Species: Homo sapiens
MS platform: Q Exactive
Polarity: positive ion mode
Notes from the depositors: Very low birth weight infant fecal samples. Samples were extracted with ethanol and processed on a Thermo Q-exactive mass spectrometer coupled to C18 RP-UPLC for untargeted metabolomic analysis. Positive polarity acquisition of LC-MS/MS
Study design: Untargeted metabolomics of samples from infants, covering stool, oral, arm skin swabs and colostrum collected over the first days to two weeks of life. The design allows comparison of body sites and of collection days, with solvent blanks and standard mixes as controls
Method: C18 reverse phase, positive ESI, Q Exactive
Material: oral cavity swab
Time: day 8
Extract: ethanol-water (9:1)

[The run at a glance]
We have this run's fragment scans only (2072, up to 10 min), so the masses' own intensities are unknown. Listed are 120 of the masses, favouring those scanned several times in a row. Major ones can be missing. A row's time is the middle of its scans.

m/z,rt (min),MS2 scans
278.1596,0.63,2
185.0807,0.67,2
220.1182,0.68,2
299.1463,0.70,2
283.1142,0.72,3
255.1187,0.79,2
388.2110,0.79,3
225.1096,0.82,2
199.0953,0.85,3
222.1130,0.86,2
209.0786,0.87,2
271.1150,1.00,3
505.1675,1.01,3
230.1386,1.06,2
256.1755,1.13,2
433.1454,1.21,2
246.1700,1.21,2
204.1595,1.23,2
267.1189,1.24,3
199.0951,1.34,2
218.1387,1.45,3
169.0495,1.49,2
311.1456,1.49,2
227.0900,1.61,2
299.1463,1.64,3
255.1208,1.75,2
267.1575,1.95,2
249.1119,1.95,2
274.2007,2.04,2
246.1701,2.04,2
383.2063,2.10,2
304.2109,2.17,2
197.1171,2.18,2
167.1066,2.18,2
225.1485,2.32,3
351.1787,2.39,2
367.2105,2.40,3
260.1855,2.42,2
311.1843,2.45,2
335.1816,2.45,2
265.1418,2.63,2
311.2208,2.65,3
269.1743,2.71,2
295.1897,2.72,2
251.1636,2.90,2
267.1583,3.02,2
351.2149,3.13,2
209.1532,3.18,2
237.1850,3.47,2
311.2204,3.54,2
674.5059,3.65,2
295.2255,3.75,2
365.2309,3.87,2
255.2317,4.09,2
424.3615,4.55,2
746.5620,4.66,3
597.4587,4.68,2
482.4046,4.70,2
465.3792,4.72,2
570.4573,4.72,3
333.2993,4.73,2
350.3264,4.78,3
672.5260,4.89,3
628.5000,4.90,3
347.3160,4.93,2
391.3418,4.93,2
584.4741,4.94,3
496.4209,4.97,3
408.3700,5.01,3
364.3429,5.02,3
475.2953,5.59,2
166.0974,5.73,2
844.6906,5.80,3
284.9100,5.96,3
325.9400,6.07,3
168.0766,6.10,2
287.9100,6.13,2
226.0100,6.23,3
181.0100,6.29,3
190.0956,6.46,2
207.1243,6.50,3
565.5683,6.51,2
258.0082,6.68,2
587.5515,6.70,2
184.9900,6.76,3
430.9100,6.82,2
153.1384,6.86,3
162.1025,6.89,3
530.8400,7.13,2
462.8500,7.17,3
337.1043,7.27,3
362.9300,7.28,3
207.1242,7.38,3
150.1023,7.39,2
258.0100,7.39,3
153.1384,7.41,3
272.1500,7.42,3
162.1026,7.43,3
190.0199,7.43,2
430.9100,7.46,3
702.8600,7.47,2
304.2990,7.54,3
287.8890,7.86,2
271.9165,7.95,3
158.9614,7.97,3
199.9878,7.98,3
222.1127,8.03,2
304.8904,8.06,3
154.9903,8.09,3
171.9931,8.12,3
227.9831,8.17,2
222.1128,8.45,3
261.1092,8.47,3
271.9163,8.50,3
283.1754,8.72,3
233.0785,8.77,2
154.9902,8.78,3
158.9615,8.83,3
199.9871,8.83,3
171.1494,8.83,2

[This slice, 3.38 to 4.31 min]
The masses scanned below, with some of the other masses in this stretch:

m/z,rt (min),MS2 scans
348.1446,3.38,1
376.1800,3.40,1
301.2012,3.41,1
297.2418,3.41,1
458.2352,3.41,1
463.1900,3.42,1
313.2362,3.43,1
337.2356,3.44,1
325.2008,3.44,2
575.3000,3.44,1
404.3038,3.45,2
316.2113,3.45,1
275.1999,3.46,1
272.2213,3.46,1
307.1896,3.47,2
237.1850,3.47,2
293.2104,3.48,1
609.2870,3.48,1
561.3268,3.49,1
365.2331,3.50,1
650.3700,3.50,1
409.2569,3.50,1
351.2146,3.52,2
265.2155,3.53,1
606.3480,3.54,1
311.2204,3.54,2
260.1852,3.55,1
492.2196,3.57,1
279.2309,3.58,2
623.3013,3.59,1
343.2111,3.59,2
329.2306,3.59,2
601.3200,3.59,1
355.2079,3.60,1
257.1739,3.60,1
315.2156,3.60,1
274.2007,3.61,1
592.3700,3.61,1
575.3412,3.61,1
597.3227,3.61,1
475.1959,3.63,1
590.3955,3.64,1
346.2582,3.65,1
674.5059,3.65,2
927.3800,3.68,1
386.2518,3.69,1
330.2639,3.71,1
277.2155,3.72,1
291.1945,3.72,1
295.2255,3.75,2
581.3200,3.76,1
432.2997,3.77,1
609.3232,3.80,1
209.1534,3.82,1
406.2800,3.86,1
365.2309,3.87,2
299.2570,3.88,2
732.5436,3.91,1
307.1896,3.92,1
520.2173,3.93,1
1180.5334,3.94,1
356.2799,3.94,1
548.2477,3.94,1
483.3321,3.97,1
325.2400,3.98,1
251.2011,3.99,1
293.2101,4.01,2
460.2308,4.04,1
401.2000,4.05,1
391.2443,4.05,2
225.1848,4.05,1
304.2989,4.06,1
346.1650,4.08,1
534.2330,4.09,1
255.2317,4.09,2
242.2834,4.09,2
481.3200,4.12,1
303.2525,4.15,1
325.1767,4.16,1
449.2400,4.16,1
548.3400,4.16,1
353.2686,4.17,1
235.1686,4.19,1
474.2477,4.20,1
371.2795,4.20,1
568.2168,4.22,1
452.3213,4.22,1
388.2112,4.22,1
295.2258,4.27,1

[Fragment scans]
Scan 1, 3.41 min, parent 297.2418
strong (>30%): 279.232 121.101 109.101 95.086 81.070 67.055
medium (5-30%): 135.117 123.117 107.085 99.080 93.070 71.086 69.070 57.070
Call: Composition C18H33O3+; not identified further.
Peak assignments:
  57.070 C4H9+
  67.055 C5H7+
  69.070 C5H9+
  71.086 C5H11+
  81.070 C6H9+
  93.070 C7H9+
  95.086 C7H11+
  99.080 C6H11O+ (loss of C12H22O2)
  107.085 C8H11+ (loss of C10H22O3)
  109.101 C8H13+ (loss of C10H20O3)
  121.101 C9H13+ (loss of C9H20O3)
  123.117 C9H15+ (loss of C9H18O3)
  135.117 C10H15+ (loss of C8H18O3)
  279.232 C18H31O2+ (loss of H2O)

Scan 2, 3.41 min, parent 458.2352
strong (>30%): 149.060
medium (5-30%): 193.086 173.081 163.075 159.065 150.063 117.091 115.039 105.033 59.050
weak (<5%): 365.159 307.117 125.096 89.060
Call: Ion C22H36NO9+, likely [M+NH4]+ of C22H32O9; structure open. Likely class: Benzene and substituted derivatives.
Peak assignments:
  59.050 C3H7O+
  89.060 C4H9O2+
  105.033 C7H5O+
  115.039 C5H7O3+
  117.091 C6H13O2+
  149.060 C9H9O2+
  159.065 C7H11O4+
  163.075 C10H11O2+
  173.081 C8H13O4+
  193.086 C11H13O3+

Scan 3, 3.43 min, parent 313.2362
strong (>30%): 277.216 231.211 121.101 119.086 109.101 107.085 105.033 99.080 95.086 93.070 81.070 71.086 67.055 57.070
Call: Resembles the [M+H]+ spectrum of FA 18:3;O (m/z 295.2268); the precursor differs by +H2O. 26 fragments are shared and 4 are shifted. Ion formula C18H33O4+. Treat the relationship as a lead only.
Peak assignments:
  57.070 C4H9+
  67.055 C5H7+
  71.086 C5H11+
  81.070 C6H9+
  93.070 C7H9+
  95.086 C7H11+
  99.080 C6H11O+
  107.085 C8H11+
  109.101 C8H13+
  119.086 C9H11+
  121.101 C9H13+ (loss of C9H20O4)
  277.216 C18H29O2+ (loss of 2 H2O)

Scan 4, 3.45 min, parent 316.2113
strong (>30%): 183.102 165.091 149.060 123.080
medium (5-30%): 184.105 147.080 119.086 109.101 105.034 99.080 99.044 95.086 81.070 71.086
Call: Ion C16H30NO5+, likely [M+NH4]+ of C16H26O5; structure open.
Peak assignments:
  71.086 C5H11+
  81.070 C6H9+
  95.086 C7H11+
  99.044 C5H7O2+
  99.080 C6H11O+
  105.034 C7H5O+
  109.101 C8H13+
  119.086 C9H11+
  123.080 C8H11O+ (loss of C8H19NO4)
  147.080 C10H11O+
  149.060 C9H9O2+
  165.091 C10H13O2+
  183.102 C10H15O3+ (loss of C6H15NO2)

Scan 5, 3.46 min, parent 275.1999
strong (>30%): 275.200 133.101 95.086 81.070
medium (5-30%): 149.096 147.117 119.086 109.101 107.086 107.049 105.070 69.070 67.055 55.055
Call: Composition C18H27O2+; not identified further. Possibly formed in the source.
Peak assignments:
  55.055 C4H7+
  67.055 C5H7+
  69.070 C5H9+
  81.070 C6H9+ (loss of C12H18O2)
  95.086 C7H11+ (loss of C11H16O2)
  105.070 C8H9+ (loss of C10H18O2)
  107.049 C7H7O+ (loss of C11H20O)
  107.086 C8H11+ (loss of C10H16O2)
  109.101 C8H13+ (loss of C10H14O2)
  119.086 C9H11+ (loss of C9H16O2)
  133.101 C10H13+ (loss of C8H14O2)
  147.117 C11H15+ (loss of C7H12O2)
  149.096 C10H13O+ (loss of C8H14O)
  275.200 C18H27O2+ precursor

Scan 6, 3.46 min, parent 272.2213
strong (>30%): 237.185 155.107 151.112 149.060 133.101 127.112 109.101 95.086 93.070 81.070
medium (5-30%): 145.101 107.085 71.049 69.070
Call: Ion C15H30NO3+, likely [M+NH4]+ of C15H26O3; structure open.
Peak assignments:
  69.070 C5H9+
  71.049 C4H7O+
  81.070 C6H9+ (loss of C9H21NO3)
  93.070 C7H9+
  95.086 C7H11+ (loss of C8H19NO3)
  107.085 C8H11+
  109.101 C8H13+ (loss of C7H17NO3)
  127.112 C8H15O+ (loss of C7H15NO2)
  133.101 C10H13+
  145.101 C11H13+
  155.107 C9H15O2+ (loss of C6H15NO)
  237.185 C15H25O2+ (loss of H2O + NH3)

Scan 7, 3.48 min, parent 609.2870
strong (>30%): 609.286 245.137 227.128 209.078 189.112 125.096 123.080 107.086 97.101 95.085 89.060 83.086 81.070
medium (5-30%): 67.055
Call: Ion C29H46NaO12+, likely [M+Na]+ of C29H46O12; structure open. This ion alone may not settle the call.
Peak assignments:
  67.055 C5H7+
  81.070 C6H9+
  83.086 C6H11+
  89.060 C4H9O2+
  95.085 C7H11+
  97.101 C7H13+
  107.086 C8H11+
  123.080 C8H11O+
  125.096 C8H13O+
  189.112 C9H17O4+
  209.078 C9H14NaO4+
  227.128 C12H19O4+
  609.286 C29H46NaO12+ precursor

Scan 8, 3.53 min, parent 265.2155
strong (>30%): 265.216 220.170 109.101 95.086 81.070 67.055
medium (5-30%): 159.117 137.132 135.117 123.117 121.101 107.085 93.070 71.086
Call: Composition C17H29O2+; not identified further.
Peak assignments:
  67.055 C5H7+ (loss of C12H22O2)
  71.086 C5H11+ (loss of C12H18O2)
  81.070 C6H9+ (loss of C11H20O2)
  93.070 C7H9+ (loss of C10H20O2)
  95.086 C7H11+ (loss of C10H18O2)
  107.085 C8H11+ (loss of C9H18O2)
  109.101 C8H13+ (loss of C9H16O2)
  121.101 C9H13+ (loss of C8H16O2)
  123.117 C9H15+ (loss of C8H14O2)
  135.117 C10H15+ (loss of C7H14O2)
  137.132 C10H17+ (loss of C7H12O2)
  265.216 C17H29O2+ precursor

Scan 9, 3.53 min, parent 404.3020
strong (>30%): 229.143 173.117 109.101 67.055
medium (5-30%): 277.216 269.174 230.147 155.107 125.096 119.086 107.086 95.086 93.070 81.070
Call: Ion C21H42NO6+, likely [M+NH4]+ of C21H38O6; structure open.
Peak assignments:
  67.055 C5H7+
  81.070 C6H9+
  93.070 C7H9+
  95.086 C7H11+
  107.086 C8H11+
  109.101 C8H13+
  119.086 C9H11+
  125.096 C8H13O+
  155.107 C9H15O2+
  173.117 C9H17O3+
  229.143 C12H21O4+ (loss of C9H21NO2)
  277.216 C18H29O2+

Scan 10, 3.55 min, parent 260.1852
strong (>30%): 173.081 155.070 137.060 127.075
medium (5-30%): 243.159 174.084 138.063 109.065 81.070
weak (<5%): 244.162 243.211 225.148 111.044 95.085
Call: Ion C13H26NO4+, likely [M+NH4]+ of C13H22O4; structure open.
Peak assignments:
  81.070 C6H9+ (loss of C7H17NO4)
  95.085 C7H11+ (loss of C6H15NO4)
  109.065 C7H9O+
  111.044 C6H7O2+
  127.075 C7H11O2+ (loss of C6H15NO2)
  137.060 C8H9O2+
  173.081 C8H13O4+ (loss of C5H13N)
  225.148 C13H21O3+ (loss of H2O + NH3)
  243.159 C13H23O4+ (loss of NH3)

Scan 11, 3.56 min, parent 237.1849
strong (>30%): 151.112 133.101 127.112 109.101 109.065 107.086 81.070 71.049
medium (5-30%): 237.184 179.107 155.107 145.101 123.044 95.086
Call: Appears at about the same time as scan 6, and the two masses fit one molecule, C15H26O3, as [M+NH4]+ there and [M+H-H2O]+ here. The ion is then C15H25O2+.
Peak assignments:
  71.049 C4H7O+ (loss of C11H18O)
  81.070 C6H9+ (loss of C9H16O2)
  95.086 C7H11+ (loss of C8H14O2)
  107.086 C8H11+ (loss of C7H14O2)
  109.065 C7H9O+ (loss of C8H16O)
  109.101 C8H13+ (loss of C7H12O2)
  123.044 C7H7O2+ (loss of C8H18)
  127.112 C8H15O+ (loss of C7H10O)
  133.101 C10H13+ (loss of C5H12O2)
  151.112 C10H15O+ (loss of C5H10O)
  155.107 C9H15O2+ (loss of C6H10)
  179.107 C11H15O2+ (loss of C4H10)
  237.184 C15H25O2+ precursor

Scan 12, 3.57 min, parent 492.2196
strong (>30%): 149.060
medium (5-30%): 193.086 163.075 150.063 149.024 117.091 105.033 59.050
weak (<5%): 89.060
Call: Ion C25H34NO9+, likely [M+NH4]+ of C25H30O9; structure open.
Peak assignments:
  59.050 C3H7O+
  89.060 C4H9O2+
  105.033 C7H5O+
  117.091 C6H13O2+
  149.024 C8H5O3+
  149.060 C9H9O2+
  163.075 C10H11O2+
  193.086 C11H13O3+

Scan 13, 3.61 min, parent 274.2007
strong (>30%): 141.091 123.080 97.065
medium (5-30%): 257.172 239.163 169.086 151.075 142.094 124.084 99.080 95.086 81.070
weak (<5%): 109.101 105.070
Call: Ion C14H28NO4+, likely [M+NH4]+ of C14H24O4; structure open.
Peak assignments:
  81.070 C6H9+ (loss of C8H19NO4)
  95.086 C7H11+ (loss of C7H17NO4)
  97.065 C6H9O+ (loss of C8H19NO3)
  99.080 C6H11O+ (loss of C8H17NO3)
  105.070 C8H9+
  109.101 C8H13+ (loss of C6H15NO4)
  123.080 C8H11O+
  141.091 C8H13O2+ (loss of C6H15NO2)
  239.163 C14H23O3+ (loss of H2O + NH3)

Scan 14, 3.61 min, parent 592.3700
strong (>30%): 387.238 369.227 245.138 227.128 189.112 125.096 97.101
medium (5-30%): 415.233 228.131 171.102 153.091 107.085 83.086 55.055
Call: Ion C29H54NO11+, likely [M+NH4]+ of C29H50O11; structure open.
Peak assignments:
  55.055 C4H7+
  83.086 C6H11+
  97.101 C7H13+
  107.085 C8H11+
  125.096 C8H13O+
  153.091 C9H13O2+
  171.102 C9H15O3+
  189.112 C9H17O4+
  227.128 C12H19O4+
  245.138 C12H21O5+
  369.227 C20H33O6+
  387.238 C20H35O7+
  415.233 C21H35O8+ (loss of C8H19NO3)

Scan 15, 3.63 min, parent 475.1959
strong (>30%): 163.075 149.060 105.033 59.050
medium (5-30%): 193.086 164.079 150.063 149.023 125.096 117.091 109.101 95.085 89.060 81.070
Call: Appears at about the same time as scan 12, and together they fit one molecule, C25H30O9, as [M+NH4]+ there and [M+H]+ here. Tentatively O=C(OCCOCCOCCOCCOCCOC(=O)c1ccccc1)C(=O)c1ccccc1 or a related isomer (C25H30O9, [M+H]+).
Possible structures for C25H30O9 [M+H]+ (probability):
  O=C(OCCOCCOCCOCCOCCOC(=O)c1ccccc1)C(=O)c1ccccc1 (16%)
  none of these (84%)
Peak assignments:
  59.050 C3H7O+
  81.070 C6H9+
  89.060 C4H9O2+
  95.085 C7H11+
  105.033 C7H5O+
  109.101 C8H13+
  117.091 C6H13O2+
  125.096 C8H13O+
  149.023 C8H5O3+
  149.060 C9H9O2+
  163.075 C10H11O2+
  193.086 C11H13O3+

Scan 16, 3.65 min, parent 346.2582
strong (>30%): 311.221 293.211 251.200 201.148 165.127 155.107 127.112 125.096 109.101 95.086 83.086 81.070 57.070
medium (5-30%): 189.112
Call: Tentative composition C18H36NO5+.
Peak assignments:
  57.070 C4H9+
  81.070 C6H9+
  83.086 C6H11+
  95.086 C7H11+
  109.101 C8H13+
  125.096 C8H13O+
  127.112 C8H15O+
  155.107 C9H15O2+ (loss of C9H21NO3)
  165.127 C11H17O+
  189.112 C9H17O4+ (loss of C9H19NO)
  201.148 C11H21O3+ (loss of C7H15NO2)
  251.200 C16H27O2+
  293.211 C18H29O3+ (loss of 2 H2O + NH3)
  311.221 C18H31O4+ (loss of H2O + NH3)

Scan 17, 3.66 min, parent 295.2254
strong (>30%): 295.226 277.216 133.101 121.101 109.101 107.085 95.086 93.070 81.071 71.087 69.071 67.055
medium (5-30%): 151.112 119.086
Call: Tentative composition C18H31O3+.
Peak assignments:
  67.055 C5H7+
  69.071 C5H9+
  71.087 C5H11+
  81.071 C6H9+
  93.070 C7H9+
  95.086 C7H11+
  107.085 C8H11+ (loss of C10H20O3)
  109.101 C8H13+ (loss of C10H18O3)
  119.086 C9H11+ (loss of C9H20O3)
  121.101 C9H13+ (loss of C9H18O3)
  133.101 C10H13+ (loss of C8H18O3)
  151.112 C10H15O+ (loss of C8H16O2)
  277.216 C18H29O2+ (loss of H2O)
  295.226 C18H31O3+ precursor

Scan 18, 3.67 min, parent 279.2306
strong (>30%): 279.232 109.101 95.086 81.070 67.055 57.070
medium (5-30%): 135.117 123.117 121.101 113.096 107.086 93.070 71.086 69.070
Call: Composition C18H31O2+; not identified further.
Peak assignments:
  57.070 C4H9+
  67.055 C5H7+
  69.070 C5H9+
  71.086 C5H11+
  81.070 C6H9+ (loss of C12H22O2)
  93.070 C7H9+ (loss of C11H22O2)
  95.086 C7H11+ (loss of C11H20O2)
  107.086 C8H11+ (loss of C10H20O2)
  109.101 C8H13+ (loss of C10H18O2)
  113.096 C7H13O+ (loss of C11H18O)
  121.101 C9H13+ (loss of C9H18O2)
  123.117 C9H15+ (loss of C9H16O2)
  135.117 C10H15+ (loss of C8H16O2)
  279.232 C18H31O2+ precursor

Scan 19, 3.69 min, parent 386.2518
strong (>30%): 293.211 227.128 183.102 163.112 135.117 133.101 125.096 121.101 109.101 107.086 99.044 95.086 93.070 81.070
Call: Tentative composition C20H36NO6+. This ion alone may not settle the call.
Peak assignments:
  81.070 C6H9+
  93.070 C7H9+
  95.086 C7H11+
  99.044 C5H7O2+
  107.086 C8H11+
  109.101 C8H13+
  121.101 C9H13+
  125.096 C8H13O+
  133.101 C10H13+
  135.117 C10H15+
  163.112 C11H15O+
  183.102 C10H15O3+
  227.128 C12H19O4+ (loss of C8H17NO2)
  293.211 C18H29O3+ (loss of C2H7NO3)

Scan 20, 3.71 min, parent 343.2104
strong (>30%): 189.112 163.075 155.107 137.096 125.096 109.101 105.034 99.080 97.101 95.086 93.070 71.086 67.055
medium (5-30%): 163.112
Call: Composition C18H31O6+; not identified further.
Peak assignments:
  67.055 C5H7+
  71.086 C5H11+
  93.070 C7H9+
  95.086 C7H11+
  97.101 C7H13+
  99.080 C6H11O+
  105.034 C7H5O+
  109.101 C8H13+
  125.096 C8H13O+
  137.096 C9H13O+
  155.107 C9H15O2+ (loss of C9H16O4)
  163.075 C10H11O2+
  163.112 C11H15O+ (loss of C7H16O5)
  189.112 C9H17O4+ (loss of C9H14O2)

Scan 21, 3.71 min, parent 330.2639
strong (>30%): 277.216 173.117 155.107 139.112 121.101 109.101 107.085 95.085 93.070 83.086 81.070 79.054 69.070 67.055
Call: Ion C18H36NO4+, likely [M+NH4]+ of C18H32O4; structure open.
Peak assignments:
  67.055 C5H7+
  69.070 C5H9+
  79.054 C6H7+
  81.070 C6H9+
  83.086 C6H11+
  93.070 C7H9+
  95.085 C7H11+
  107.085 C8H11+
  109.101 C8H13+
  121.101 C9H13+
  139.112 C9H15O+ (loss of C9H21NO3)
  155.107 C9H15O2+ (loss of C9H21NO2)
  173.117 C9H17O3+ (loss of C9H19NO)
  277.216 C18H29O2+ (loss of 2 H2O + NH3)

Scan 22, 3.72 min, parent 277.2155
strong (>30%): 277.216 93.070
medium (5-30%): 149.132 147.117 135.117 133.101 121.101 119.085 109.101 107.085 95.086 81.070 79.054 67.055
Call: Appears at about the same time as scan 21, and the two masses fit one molecule, C18H32O4, as [M+NH4]+ there and [M+H-2H2O]+ here. The ion is then C18H29O2+.
Peak assignments:
  67.055 C5H7+
  79.054 C6H7+ (loss of C12H22O2)
  81.070 C6H9+ (loss of C12H20O2)
  93.070 C7H9+ (loss of C11H20O2)
  95.086 C7H11+ (loss of C11H18O2)
  107.085 C8H11+ (loss of C10H18O2)
  109.101 C8H13+ (loss of C10H16O2)
  119.085 C9H11+ (loss of C9H18O2)
  121.101 C9H13+ (loss of C9H16O2)
  133.101 C10H13+ (loss of C8H16O2)
  135.117 C10H15+ (loss of C8H14O2)
  147.117 C11H15+ (loss of C7H14O2)
  149.132 C11H17+ (loss of C7H12O2)
  277.216 C18H29O2+ precursor

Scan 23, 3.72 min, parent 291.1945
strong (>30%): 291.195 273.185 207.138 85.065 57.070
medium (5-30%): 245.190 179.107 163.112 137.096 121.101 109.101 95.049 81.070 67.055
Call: Composition C18H27O3+; not identified further.
Peak assignments:
  57.070 C4H9+
  67.055 C5H7+
  81.070 C6H9+
  85.065 C5H9O+
  95.049 C6H7O+ (loss of C12H20O2)
  109.101 C8H13+ (loss of C10H14O3)
  121.101 C9H13+ (loss of C9H14O3)
  137.096 C9H13O+ (loss of C9H14O2)
  163.112 C11H15O+ (loss of C7H12O2)
  179.107 C11H15O2+ (loss of C7H12O)
  207.138 C13H19O2+ (loss of C5H8O)
  245.190 C17H25O+ (loss of CH2O2)
  273.185 C18H25O2+ (loss of H2O)
  291.195 C18H27O3+ precursor

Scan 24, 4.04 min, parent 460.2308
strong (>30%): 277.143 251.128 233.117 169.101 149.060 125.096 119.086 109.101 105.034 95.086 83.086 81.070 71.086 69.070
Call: Ion C25H34NO7+, likely [M+NH4]+ of C25H30O7; structure open.
Peak assignments:
  69.070 C5H9+
  71.086 C5H11+
  81.070 C6H9+
  83.086 C6H11+
  95.086 C7H11+
  105.034 C7H5O+
  109.101 C8H13+
  119.086 C9H11+
  125.096 C8H13O+
  149.060 C9H9O2+
  169.101 C13H13+
  233.117 C14H17O3+
  251.128 C14H19O4+
  277.143 C16H21O4+ (loss of C9H13NO3)

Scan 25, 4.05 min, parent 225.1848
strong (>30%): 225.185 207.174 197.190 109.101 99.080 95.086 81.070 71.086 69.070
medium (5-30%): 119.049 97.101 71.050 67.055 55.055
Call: Composition C14H25O2+; not identified further.
Peak assignments:
  55.055 C4H7+ (loss of C10H18O2)
  67.055 C5H7+ (loss of C9H18O2)
  69.070 C5H9+ (loss of C9H16O2)
  71.050 C4H7O+ (loss of C10H18O)
  71.086 C5H11+ (loss of C9H14O2)
  81.070 C6H9+ (loss of C8H16O2)
  95.086 C7H11+ (loss of C7H14O2)
  97.101 C7H13+ (loss of C7H12O2)
  99.080 C6H11O+ (loss of C8H14O)
  109.101 C8H13+ (loss of C6H12O2)
  197.190 C13H25O+ (loss of CO)
  207.174 C14H23O+ (loss of H2O)
  225.185 C14H25O2+ precursor

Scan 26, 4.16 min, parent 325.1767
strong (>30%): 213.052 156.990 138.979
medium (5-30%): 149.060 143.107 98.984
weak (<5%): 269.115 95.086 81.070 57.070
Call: Ion C14H30O6P+, likely [M+H]+ of C14H29O6P; structure open.
Peak assignments:
  57.070 C4H9+
  95.086 C7H11+
  98.984 H4O4P+
  138.979 C2H4O5P+ (loss of C12H26O)
  143.107 C8H15O2+ (loss of C6H15O4P)
  149.060 C9H9O2+
  156.990 C2H6O6P+ (loss of C12H24)
  213.052 C6H14O6P+ (loss of C8H16)
  269.115 C10H22O6P+ (loss of C4H8)

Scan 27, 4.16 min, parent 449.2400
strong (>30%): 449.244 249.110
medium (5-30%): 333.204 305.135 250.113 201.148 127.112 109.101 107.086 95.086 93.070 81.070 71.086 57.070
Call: Fragments with one fitting formula: 109.101 C8H13+, 107.086 C8H11+, 95.086 C7H11+, 93.070 C7H9+, 81.070 C6H9+, 71.086 C5H11+, 57.070 C4H9+. Formula: undetermined. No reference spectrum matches.

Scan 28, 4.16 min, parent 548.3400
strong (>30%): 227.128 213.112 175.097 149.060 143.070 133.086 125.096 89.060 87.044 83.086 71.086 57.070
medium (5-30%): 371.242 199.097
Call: Tentative composition C27H50NO10+.
Peak assignments:
  57.070 C4H9+
  71.086 C5H11+
  83.086 C6H11+
  87.044 C4H7O2+
  89.060 C4H9O2+
  125.096 C8H13O+
  133.086 C6H13O3+
  143.070 C7H11O3+
  149.060 C9H9O2+
  175.097 C8H15O4+
  199.097 C10H15O4+
  213.112 C11H17O4+
  227.128 C12H19O4+
  371.242 C20H35O6+ (loss of C7H15NO4)

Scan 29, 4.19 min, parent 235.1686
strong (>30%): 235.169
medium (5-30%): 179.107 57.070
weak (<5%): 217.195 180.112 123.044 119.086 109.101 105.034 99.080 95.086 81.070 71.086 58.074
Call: [M+H]+ of C15H22O2, probably 3,5-Ditert-butyl-4-hydroxybenzaldehyde, CC(C)(C)c1cc(C=O)cc(C(C)(C)C)c1O.
Possible structures for C15H22O2 [M+H]+ (probability):
  3,5-Ditert-butyl-4-hydroxybenzaldehyde, CC(C)(C)c1cc(C=O)cc(C(C)(C)C)c1O (84%)
  3,5-Di-tert-butylsalicylaldehyde, CC(C)(C)c1cc(C=O)c(O)c(C(C)(C)C)c1 (6%)
  none of these (10%)
Peak assignments:
  57.070 C4H9+ (loss of C11H14O2)
  71.086 C5H11+ (loss of C10H12O2)
  81.070 C6H9+ (loss of C9H14O2)
  95.086 C7H11+ (loss of C8H12O2)
  99.080 C6H11O+ (loss of C9H12O)
  105.034 C7H5O+ benzoyl
  109.101 C8H13+ (loss of C7H10O2)
  119.086 C9H11+ (loss of C6H12O2)
  123.044 C7H7O2+ (loss of C8H16)
  179.107 C11H15O2+ (loss of C4H8)
  235.169 C15H23O2+ precursor

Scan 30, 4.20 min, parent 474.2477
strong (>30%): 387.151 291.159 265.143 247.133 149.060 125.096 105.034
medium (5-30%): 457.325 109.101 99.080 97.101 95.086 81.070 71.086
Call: Tentative composition C26H36NO7+.
Peak assignments:
  71.086 C5H11+
  81.070 C6H9+
  95.086 C7H11+
  97.101 C7H13+
  99.080 C6H11O+
  105.034 C7H5O+
  109.101 C8H13+
  125.096 C8H13O+
  149.060 C9H9O2+
  247.133 C15H19O3+
  265.143 C15H21O4+
  291.159 C17H23O4+ (loss of C9H13NO3)

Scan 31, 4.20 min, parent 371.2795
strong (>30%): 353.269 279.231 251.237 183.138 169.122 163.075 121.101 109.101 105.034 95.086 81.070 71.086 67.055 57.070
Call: Ion C21H39O5+, likely [M+H]+ of C21H38O5; structure open.
Peak assignments:
  57.070 C4H9+
  67.055 C5H7+
  71.086 C5H11+
  81.070 C6H9+
  95.086 C7H11+
  105.034 C7H5O+
  109.101 C8H13+
  121.101 C9H13+
  163.075 C10H11O2+
  169.122 C10H17O2+
  183.138 C11H19O2+ (loss of C10H20O3)
  251.237 C17H31O+ (loss of C4H8O4)
  279.231 C18H31O2+ (loss of C3H8O3)
  353.269 C21H37O4+ (loss of H2O)

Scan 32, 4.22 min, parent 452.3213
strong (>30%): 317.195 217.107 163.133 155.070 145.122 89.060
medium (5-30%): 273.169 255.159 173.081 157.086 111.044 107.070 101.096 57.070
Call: [M+NH4]+ of C22H42O8, probably Bis[2-(2-butoxyethoxy)ethyl] hexandioate, CCCCOCCOCCOC(=O)CCCCC(=O)OCCOCCOCCCC.
Possible structures for C22H42O8 [M+NH4]+ (probability):
  Bis[2-(2-butoxyethoxy)ethyl] hexandioate, CCCCOCCOCCOC(=O)CCCCC(=O)OCCOCCOCCCC (71%)
  bis[2-(2-butoxyethoxy)ethyl] 2-propylpropanedioate, CCCCOCCOCCOC(=O)C(CCC)C(=O)OCCOCCOCCCC (3%)
  none of these (26%)
Peak assignments:
  57.070 C4H9+
  89.060 C4H9O2+
  101.096 C6H13O+
  107.070 C4H11O3+
  111.044 C6H7O2+
  145.122 C8H17O2+
  155.070 C8H11O3+
  157.086 C8H13O3+
  163.133 C8H19O3+
  173.081 C8H13O4+
  217.107 C10H17O5+

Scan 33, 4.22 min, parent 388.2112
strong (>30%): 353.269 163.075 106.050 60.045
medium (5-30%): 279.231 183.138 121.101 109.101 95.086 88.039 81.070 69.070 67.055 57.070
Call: Composition C22H30NO5+; not identified further. This scan alone may not settle the call.
Peak assignments:
  57.070 C4H9+
  67.055 C5H7+
  69.070 C5H9+
  81.070 C6H9+
  95.086 C7H11+
  109.101 C8H13+
  121.101 C9H13+
  163.075 C10H11O2+
  183.138 C11H19O2+

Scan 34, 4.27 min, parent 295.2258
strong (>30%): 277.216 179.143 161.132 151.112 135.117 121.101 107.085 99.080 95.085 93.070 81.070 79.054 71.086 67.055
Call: Tentatively the lipid FA 18:3;O (C18H30O3, [M+H]+).
Peak assignments:
  67.055 C5H7+
  71.086 C5H11+
  79.054 C6H7+
  81.070 C6H9+
  93.070 C7H9+
  95.085 C7H11+
  99.080 C6H11O+ (loss of C12H20O2)
  107.085 C8H11+ (loss of C10H20O3)
  121.101 C9H13+ (loss of C9H18O3)
  135.117 C10H15+ (loss of C8H16O3)
  151.112 C10H15O+ (loss of C8H16O2)
  161.132 C12H17+ (loss of C6H14O3)
  179.143 C12H19O+ (loss of C6H12O2)
  277.216 C18H29O2+ (loss of H2O)

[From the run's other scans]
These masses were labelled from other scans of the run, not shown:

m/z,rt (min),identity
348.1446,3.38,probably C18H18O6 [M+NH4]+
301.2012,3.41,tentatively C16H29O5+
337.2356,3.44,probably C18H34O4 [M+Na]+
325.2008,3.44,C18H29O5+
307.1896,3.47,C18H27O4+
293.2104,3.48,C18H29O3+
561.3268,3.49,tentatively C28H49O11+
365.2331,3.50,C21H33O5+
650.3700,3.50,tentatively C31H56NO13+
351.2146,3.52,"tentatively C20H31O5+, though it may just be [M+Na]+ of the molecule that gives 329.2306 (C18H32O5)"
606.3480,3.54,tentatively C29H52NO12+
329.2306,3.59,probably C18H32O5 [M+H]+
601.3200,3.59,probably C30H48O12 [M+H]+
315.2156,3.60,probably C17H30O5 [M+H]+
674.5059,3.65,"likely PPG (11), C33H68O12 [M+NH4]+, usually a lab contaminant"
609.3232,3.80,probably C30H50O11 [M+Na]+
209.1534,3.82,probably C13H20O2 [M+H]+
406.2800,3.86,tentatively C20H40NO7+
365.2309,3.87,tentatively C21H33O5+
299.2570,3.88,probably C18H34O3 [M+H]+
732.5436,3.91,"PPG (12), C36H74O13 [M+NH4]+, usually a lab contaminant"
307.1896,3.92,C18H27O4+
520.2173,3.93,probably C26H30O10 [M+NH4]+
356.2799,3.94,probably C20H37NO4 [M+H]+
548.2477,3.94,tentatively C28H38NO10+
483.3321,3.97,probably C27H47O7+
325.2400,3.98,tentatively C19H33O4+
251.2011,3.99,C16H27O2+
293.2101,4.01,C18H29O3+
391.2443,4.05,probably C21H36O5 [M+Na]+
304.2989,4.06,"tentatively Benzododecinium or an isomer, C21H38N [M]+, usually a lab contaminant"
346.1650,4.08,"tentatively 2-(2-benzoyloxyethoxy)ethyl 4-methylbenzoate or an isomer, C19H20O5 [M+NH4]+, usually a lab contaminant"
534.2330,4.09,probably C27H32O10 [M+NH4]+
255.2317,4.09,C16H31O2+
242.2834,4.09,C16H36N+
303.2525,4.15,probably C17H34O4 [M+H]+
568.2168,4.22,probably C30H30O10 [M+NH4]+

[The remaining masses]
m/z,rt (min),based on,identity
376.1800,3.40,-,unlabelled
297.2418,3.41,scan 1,C18H33O3+
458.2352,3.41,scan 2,probably C22H32O9 [M+NH4]+
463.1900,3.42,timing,probably [M+Na]+ of the molecule that gives 458.2352 (C22H32O9)
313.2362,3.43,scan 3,C18H33O4+
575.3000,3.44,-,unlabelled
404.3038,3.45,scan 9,probably C21H38O6 [M+NH4]+
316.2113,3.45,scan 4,probably C16H26O5 [M+NH4]+
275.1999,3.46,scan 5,C18H27O2+
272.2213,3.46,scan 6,probably C15H26O3 [M+NH4]+
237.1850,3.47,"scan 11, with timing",probably [M+H-H2O]+ of the molecule that gives 272.2213 (C15H26O3)
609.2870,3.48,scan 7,probably C29H46O12 [M+Na]+
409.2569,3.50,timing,probably [M+Na]+ of the molecule that gives 404.3038 (C21H38O6)
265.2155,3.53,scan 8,C17H29O2+
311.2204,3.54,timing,probably [M+H-H2O]+ of the molecule that gives 329.2306 (C18H32O5)
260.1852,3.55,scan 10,probably C13H22O4 [M+NH4]+
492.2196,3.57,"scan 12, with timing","probably [M+NH4]+ of the molecule that gives 475.1959 (C25H30O9), usually a lab contaminant"
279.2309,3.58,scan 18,C18H31O2+
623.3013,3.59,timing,probably [M+Na]+ of the molecule that gives 601.3200 (C30H48O12)
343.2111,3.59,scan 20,C18H31O6+
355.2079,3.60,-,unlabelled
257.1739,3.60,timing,probably [M+H]+ of the molecule that gives 274.2007 (C14H24O4)
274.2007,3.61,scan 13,probably C14H24O4 [M+NH4]+
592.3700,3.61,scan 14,probably C29H50O11 [M+NH4]+
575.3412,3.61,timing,probably [M+H]+ of the molecule that gives 592.3700 (C29H50O11)
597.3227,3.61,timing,probably [M+Na]+ of the molecule that gives 592.3700 (C29H50O11)
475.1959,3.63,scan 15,"tentatively O=C(OCCOCCOCCOCCOCCOC(=O)c1ccccc1)C(=O)c1ccccc1 or an isomer, C25H30O9 [M+H]+, usually a lab contaminant"
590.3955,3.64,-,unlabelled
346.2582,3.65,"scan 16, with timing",probably [M+NH4]+ of the molecule that gives 329.2306 (C18H32O5)
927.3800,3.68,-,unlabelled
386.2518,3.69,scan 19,tentatively C20H36NO6+
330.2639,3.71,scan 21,probably C18H32O4 [M+NH4]+
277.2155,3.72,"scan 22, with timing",probably [M+H-2H2O]+ of the molecule that gives 330.2639 (C18H32O4)
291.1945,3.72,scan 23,C18H27O3+
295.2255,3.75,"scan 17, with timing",probably [M+H-H2O]+ of the molecule that gives 330.2639 (C18H32O4)
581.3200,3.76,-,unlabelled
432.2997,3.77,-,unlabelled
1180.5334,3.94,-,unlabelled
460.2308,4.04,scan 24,probably C25H30O7 [M+NH4]+
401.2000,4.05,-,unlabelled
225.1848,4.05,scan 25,C14H25O2+
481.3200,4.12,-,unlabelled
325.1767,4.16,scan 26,probably C14H29O6P [M+H]+
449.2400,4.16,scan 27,unlabelled
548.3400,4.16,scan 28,tentatively C27H50NO10+
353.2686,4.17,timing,probably [M+H-H2O]+ of the molecule that gives 371.2795 (C21H38O5)
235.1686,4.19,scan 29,"likely 3,5-Ditert-butyl-4-hydroxybenzaldehyde, C15H22O2 [M+H]+, usually a lab contaminant"
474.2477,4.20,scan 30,tentatively C26H36NO7+
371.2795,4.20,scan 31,probably C21H38O5 [M+H]+
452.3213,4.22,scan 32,"likely Bis[2-(2-butoxyethoxy)ethyl] hexandioate, C22H42O8 [M+NH4]+, usually a lab contaminant"
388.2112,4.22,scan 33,probably C22H30NO5+
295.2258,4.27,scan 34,"tentatively FA 18:3;O, C18H30O3 [M+H]+"

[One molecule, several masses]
- At 3.41 min, 2 masses probably come from one molecule, C22H32O9: 458.2352 [M+NH4]+ and 463.1900 [M+Na]+.
- At 3.45 min, 2 masses probably come from one molecule, C21H38O6: 404.3038 [M+NH4]+ and 409.2569 [M+Na]+.
- At 3.46 min, 2 masses probably come from one molecule, C15H26O3: 272.2213 [M+NH4]+ and 237.1850 [M+H-H2O]+.
- At 3.59 min, 3 masses probably come from one molecule, C18H32O5: 329.2306 [M+H]+, 346.2582 [M+NH4]+ and 311.2204 [M+H-H2O]+.
- At 3.59 min, 2 masses probably come from one molecule, C30H48O12: 601.3200 [M+H]+ and 623.3013 [M+Na]+.
- At 3.61 min, 2 masses probably come from one molecule, C14H24O4: 274.2007 [M+NH4]+ and 257.1739 [M+H]+.
- At 3.61 min, 3 masses probably come from one molecule, C29H50O11: 592.3700 [M+NH4]+, 575.3412 [M+H]+ and 597.3227 [M+Na]+.
- At 3.63 min, 2 masses probably come from one molecule, tentatively O=C(OCCOCCOCCOCCOCCOC(=O)c1ccccc1)C(=O)c1ccccc1 or an isomer (C25H30O9), usually a lab contaminant: 475.1959 [M+H]+ and 492.2196 [M+NH4]+.
- At 3.71 min, 3 masses probably come from one molecule, C18H32O4: 330.2639 [M+NH4]+, 295.2255 [M+H-H2O]+ and 277.2155 [M+H-2H2O]+.
- At 4.20 min, 2 masses probably come from one molecule, C21H38O5: 371.2795 [M+H]+ and 353.2686 [M+H-H2O]+.